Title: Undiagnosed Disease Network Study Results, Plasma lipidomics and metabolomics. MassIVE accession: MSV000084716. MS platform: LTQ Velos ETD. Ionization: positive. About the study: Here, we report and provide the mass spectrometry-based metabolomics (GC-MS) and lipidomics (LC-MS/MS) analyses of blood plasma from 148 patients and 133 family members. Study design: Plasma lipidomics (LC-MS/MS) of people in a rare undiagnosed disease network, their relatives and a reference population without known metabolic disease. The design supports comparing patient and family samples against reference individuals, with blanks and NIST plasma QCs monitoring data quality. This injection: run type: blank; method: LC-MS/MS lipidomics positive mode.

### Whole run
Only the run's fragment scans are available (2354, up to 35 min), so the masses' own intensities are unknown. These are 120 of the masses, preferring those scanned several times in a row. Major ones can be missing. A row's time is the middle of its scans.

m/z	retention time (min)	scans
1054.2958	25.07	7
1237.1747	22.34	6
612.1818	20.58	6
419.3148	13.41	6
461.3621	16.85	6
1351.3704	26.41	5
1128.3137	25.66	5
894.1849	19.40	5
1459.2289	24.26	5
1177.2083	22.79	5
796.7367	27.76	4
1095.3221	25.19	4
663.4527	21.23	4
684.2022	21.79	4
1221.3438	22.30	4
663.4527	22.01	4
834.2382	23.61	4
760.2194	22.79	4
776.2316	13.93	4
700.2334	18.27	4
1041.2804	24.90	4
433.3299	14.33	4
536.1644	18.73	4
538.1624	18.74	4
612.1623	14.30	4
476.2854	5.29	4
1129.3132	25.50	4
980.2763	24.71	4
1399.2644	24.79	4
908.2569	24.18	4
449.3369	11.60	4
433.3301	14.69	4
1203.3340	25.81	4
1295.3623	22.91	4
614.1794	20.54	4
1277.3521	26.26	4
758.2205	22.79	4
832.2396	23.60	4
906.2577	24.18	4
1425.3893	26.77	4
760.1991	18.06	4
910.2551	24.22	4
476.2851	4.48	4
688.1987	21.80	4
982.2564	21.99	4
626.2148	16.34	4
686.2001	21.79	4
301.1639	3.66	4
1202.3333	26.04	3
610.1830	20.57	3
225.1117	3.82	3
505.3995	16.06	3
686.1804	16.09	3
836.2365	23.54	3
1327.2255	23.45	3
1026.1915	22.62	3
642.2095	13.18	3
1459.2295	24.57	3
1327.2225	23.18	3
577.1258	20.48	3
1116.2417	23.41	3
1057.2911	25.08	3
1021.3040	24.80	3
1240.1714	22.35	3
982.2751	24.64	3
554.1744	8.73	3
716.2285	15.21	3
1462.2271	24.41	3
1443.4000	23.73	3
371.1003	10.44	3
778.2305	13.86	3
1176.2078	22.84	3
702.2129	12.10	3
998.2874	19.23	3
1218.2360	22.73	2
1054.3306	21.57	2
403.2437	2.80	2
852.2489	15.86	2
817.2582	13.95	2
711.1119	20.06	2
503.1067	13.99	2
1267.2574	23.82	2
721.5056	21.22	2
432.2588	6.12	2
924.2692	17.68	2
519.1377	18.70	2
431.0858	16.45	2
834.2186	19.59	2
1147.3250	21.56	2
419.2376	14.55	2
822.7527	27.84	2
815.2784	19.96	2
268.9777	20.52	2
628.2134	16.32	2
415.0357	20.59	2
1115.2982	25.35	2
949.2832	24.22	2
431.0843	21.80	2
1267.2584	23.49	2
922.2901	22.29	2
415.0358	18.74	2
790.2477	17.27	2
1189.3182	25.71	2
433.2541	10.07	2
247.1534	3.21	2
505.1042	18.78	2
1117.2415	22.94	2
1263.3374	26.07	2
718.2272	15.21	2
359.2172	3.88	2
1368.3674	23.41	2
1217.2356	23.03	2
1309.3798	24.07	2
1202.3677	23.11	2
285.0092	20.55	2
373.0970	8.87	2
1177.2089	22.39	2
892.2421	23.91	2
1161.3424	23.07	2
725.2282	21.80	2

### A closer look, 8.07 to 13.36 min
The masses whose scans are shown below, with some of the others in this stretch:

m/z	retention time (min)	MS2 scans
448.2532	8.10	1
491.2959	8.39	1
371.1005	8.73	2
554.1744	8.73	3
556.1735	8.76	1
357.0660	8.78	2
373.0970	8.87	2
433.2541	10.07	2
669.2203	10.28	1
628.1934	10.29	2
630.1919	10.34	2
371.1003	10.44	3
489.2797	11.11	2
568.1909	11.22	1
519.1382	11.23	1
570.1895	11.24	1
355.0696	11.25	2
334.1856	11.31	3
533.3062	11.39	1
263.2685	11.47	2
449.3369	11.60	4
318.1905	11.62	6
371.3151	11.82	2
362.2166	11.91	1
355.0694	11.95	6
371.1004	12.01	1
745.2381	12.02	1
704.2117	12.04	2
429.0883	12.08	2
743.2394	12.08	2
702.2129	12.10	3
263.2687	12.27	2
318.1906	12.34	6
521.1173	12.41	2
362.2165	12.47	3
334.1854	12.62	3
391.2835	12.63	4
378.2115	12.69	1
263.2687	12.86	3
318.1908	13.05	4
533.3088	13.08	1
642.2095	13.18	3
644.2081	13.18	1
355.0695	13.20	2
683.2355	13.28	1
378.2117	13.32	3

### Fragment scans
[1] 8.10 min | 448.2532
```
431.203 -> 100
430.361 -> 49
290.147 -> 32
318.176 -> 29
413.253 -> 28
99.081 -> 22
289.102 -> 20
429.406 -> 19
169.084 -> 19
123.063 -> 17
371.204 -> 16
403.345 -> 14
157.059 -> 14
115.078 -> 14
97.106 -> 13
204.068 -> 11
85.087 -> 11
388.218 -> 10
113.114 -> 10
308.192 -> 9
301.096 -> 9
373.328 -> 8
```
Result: Fragments with one fitting formula: 99.081 C6H11O+.

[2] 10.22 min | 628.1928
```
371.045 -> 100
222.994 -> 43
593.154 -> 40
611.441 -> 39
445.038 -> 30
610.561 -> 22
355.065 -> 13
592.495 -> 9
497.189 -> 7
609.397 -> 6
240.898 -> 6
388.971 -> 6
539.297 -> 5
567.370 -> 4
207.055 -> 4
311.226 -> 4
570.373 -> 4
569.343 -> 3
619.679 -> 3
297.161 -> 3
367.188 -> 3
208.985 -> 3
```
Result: Reads as siloxane background ion. A better scan would help confirm this.

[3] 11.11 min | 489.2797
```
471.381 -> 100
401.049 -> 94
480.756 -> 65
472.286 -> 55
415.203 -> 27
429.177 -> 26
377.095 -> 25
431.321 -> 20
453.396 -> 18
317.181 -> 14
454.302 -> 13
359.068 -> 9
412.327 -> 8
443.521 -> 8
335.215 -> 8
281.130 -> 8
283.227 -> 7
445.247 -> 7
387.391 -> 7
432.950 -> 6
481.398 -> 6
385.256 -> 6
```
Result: Ion formula probably C26H42NaO7+. A better scan would help confirm this. Some main peaks are unassigned, so the spectrum may be mixed.

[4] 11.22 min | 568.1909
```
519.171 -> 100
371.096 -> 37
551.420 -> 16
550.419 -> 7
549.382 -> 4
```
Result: Reads as siloxane background ion. A better scan would help confirm this.

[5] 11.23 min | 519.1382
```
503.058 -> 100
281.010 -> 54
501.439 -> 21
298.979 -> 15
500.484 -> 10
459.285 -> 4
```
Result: Reads as siloxane background ion. A better scan would help confirm this.

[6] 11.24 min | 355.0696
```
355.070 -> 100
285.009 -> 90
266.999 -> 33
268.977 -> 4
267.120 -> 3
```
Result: Reads as siloxane background ion.

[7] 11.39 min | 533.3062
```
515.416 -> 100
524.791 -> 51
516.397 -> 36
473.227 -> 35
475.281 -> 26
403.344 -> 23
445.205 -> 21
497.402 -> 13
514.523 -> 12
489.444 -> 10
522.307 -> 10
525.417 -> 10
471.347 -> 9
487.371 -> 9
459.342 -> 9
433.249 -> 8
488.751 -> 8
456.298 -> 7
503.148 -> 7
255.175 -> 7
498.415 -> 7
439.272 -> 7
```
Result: Ion formula probably C30H45O8+. A better scan would help confirm this. Some main peaks are unassigned, so the spectrum may be mixed.

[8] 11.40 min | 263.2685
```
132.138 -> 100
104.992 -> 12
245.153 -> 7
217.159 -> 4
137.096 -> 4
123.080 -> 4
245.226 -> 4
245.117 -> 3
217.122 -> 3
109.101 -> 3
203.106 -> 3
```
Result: Ion formula probably C14H35N2O2+.

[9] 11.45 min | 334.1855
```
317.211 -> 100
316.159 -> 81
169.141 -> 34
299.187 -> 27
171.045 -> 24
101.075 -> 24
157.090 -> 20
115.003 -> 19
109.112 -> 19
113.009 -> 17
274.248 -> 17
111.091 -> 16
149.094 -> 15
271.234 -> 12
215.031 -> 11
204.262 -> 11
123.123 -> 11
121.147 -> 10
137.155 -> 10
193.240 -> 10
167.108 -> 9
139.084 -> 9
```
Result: Fragments with one fitting formula: 115.003 C4H3O4+, 111.091 C6H11N2+.

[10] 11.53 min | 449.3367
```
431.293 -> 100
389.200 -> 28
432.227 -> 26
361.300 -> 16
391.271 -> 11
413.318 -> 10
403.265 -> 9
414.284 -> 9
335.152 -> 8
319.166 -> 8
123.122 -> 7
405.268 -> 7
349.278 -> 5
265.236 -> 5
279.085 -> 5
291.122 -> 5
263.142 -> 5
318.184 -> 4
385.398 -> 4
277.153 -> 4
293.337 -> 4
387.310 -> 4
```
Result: Ion formula probably C26H45N2O4+. A better scan would help confirm this.

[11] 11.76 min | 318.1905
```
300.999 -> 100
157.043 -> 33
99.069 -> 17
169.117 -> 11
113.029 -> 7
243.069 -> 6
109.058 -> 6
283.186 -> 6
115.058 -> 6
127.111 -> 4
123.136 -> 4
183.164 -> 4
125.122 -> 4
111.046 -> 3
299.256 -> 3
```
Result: The ion is C15H28NO6+. A better scan would help confirm this. Some main peaks are unassigned, so the spectrum may be mixed.

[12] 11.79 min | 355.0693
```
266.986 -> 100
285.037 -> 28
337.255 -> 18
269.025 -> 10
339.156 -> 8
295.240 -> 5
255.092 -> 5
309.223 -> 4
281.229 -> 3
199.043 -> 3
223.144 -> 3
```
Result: Reads as siloxane background ion. A better scan would help confirm this.

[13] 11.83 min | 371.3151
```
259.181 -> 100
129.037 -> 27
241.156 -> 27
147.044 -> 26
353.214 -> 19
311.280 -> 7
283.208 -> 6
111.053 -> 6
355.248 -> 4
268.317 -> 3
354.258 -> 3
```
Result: Ion formula probably C22H43O4+. A better scan would help confirm this. Some main peaks are unassigned, so the spectrum may be mixed.

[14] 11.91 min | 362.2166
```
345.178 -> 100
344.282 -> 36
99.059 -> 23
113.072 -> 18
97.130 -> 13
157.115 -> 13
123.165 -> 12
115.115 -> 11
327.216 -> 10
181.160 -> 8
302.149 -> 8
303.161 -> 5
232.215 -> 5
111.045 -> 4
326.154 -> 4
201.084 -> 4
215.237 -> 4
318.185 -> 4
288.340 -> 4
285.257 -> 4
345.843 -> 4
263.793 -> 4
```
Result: The ion is C17H32NO7+. A better scan would help confirm this.

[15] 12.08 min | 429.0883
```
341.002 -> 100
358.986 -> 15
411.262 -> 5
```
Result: Reads as siloxane background ion. A better scan would help confirm this.

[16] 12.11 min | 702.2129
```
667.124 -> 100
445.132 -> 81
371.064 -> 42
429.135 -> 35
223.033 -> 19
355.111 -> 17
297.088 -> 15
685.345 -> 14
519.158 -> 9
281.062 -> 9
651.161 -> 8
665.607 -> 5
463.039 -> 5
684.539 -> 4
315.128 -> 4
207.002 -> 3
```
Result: Reads as siloxane background ion. A better scan would help confirm this.

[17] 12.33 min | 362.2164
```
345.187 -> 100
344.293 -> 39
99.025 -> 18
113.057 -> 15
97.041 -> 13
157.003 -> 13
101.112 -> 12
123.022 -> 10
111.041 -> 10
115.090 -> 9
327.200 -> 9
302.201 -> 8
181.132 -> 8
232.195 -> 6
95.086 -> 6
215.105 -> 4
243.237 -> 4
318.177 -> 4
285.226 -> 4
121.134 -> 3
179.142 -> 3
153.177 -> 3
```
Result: The ion is C17H32NO7+. A better scan would help confirm this.

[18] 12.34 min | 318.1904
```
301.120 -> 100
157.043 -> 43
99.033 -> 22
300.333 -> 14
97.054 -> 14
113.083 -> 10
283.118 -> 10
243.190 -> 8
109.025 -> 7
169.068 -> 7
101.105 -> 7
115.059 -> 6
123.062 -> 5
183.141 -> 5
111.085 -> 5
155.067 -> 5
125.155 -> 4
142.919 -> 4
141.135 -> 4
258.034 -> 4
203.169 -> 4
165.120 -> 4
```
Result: The ion is C15H28NO6+. A better scan would help confirm this. Some main peaks are unassigned, so the spectrum may be mixed.

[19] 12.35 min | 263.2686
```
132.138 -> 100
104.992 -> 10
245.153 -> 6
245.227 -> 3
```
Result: Ion formula probably C14H35N2O2+.

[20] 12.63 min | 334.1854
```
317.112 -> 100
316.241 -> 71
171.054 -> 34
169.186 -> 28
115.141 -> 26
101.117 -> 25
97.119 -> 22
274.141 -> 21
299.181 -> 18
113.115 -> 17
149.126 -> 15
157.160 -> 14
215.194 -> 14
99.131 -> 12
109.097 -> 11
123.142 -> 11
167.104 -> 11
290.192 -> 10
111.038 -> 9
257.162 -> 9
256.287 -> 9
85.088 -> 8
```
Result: Ion formula probably C15H28NO7+. A better scan would help confirm this. Some main peaks are unassigned, so the spectrum may be mixed.

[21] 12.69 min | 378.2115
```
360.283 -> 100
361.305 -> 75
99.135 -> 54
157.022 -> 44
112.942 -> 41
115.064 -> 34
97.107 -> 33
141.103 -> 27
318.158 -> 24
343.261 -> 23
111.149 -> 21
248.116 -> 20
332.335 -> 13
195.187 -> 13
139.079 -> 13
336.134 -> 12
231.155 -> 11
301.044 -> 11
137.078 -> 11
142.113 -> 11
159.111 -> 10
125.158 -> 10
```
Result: Ion formula probably C17H32NO8+. A better scan would help confirm this.

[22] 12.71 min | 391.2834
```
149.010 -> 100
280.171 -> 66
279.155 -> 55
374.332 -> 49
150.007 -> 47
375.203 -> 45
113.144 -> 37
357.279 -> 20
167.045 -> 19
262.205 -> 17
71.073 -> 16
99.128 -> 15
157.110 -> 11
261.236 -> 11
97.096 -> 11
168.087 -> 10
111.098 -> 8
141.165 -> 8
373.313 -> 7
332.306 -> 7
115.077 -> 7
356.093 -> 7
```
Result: Ion formula probably C24H39O4+. Some main peaks are unassigned, so the spectrum may be mixed.

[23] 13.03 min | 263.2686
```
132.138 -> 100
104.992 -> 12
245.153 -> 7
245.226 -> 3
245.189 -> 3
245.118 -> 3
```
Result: Ion formula probably C14H35N2O2+.

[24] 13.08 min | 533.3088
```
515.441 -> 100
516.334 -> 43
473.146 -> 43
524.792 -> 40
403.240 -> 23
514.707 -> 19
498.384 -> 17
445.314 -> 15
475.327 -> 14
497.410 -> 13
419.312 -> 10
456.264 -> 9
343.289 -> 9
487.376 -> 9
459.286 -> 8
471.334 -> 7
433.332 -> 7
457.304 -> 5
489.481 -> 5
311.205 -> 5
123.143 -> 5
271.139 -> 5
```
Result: Ion formula probably C28H46NaO8+. A better scan would help confirm this. Some main peaks are unassigned, so the spectrum may be mixed.

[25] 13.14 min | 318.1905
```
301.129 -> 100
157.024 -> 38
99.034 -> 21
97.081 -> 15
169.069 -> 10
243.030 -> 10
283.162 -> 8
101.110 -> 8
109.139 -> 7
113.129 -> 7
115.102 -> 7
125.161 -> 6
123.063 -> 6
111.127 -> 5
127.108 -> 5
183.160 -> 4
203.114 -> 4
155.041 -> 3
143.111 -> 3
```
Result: The ion is C15H28NO6+. A better scan would help confirm this. Some main peaks are unassigned, so the spectrum may be mixed.

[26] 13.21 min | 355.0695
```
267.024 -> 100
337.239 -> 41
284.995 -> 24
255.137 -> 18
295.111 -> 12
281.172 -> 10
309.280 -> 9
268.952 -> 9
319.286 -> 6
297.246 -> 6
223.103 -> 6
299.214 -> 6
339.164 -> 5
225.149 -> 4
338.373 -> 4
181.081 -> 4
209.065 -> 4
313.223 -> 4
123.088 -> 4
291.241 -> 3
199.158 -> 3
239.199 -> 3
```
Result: Reads as siloxane background ion. A better scan would help confirm this.

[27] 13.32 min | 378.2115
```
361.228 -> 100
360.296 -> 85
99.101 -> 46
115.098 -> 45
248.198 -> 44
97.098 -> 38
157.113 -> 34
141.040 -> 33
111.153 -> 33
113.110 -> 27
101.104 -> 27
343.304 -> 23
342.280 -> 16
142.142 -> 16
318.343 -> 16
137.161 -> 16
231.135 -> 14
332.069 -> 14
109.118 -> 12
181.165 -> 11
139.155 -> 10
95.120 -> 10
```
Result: Ion formula probably C17H32NO8+. A better scan would help confirm this.

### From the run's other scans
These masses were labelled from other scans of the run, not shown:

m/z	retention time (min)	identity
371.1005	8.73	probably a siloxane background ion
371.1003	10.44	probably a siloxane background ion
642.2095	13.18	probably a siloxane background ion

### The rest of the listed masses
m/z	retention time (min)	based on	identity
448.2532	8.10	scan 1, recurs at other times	unknown (perhaps background, or a peak's tail)
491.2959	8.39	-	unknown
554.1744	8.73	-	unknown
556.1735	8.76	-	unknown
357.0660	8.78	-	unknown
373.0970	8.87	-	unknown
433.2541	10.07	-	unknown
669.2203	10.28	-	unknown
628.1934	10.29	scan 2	probably a siloxane background ion
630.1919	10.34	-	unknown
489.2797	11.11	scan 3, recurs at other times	tentatively C26H42NaO7+ (the spectrum may be mixed) (perhaps background, or a peak's tail)
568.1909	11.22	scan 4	probably a siloxane background ion
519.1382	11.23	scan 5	probably a siloxane background ion
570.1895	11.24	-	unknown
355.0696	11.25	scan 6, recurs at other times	probably a siloxane background ion (perhaps background, or a peak's tail)
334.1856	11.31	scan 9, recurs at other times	unknown (perhaps background, or a peak's tail)
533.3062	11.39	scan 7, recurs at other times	tentatively C30H45O8+ (the spectrum may be mixed) (perhaps background, or a peak's tail)
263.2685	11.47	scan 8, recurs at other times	tentatively C14H35N2O2+ (perhaps background, or a peak's tail)
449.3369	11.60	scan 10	tentatively C26H45N2O4+
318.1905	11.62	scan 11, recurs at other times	probably C15H28NO6+ (the spectrum may be mixed) (perhaps background, or a peak's tail)
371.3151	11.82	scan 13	tentatively C22H43O4+ (the spectrum may be mixed)
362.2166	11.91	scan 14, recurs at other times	probably C17H32NO7+ (perhaps background, or a peak's tail)
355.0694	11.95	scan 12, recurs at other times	probably a siloxane background ion (perhaps background, or a peak's tail)
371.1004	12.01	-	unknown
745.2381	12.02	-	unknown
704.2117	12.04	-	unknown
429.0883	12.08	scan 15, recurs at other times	probably a siloxane background ion (perhaps background, or a peak's tail)
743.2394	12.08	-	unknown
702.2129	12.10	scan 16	probably a siloxane background ion
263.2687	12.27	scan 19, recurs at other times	tentatively C14H35N2O2+ (perhaps background, or a peak's tail)
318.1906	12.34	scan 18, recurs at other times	probably C15H28NO6+ (the spectrum may be mixed) (perhaps background, or a peak's tail)
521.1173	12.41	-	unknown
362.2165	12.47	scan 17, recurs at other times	probably C17H32NO7+ (perhaps background, or a peak's tail)
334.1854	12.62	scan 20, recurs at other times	tentatively C15H28NO7+ (the spectrum may be mixed) (perhaps background, or a peak's tail)
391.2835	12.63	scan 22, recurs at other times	tentatively C24H39O4+ (the spectrum may be mixed) (perhaps background, or a peak's tail)
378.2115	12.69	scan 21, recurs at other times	tentatively C17H32NO8+ (perhaps background, or a peak's tail)
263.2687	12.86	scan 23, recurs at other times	tentatively C14H35N2O2+ (perhaps background, or a peak's tail)
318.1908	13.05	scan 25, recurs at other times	probably C15H28NO6+ (the spectrum may be mixed) (perhaps background, or a peak's tail)
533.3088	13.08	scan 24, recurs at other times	tentatively C28H46NaO8+ (the spectrum may be mixed) (perhaps background, or a peak's tail)
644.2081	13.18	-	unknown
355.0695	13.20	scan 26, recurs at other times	probably a siloxane background ion (perhaps background, or a peak's tail)
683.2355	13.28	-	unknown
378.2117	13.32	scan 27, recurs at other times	tentatively C17H32NO8+ (perhaps background, or a peak's tail)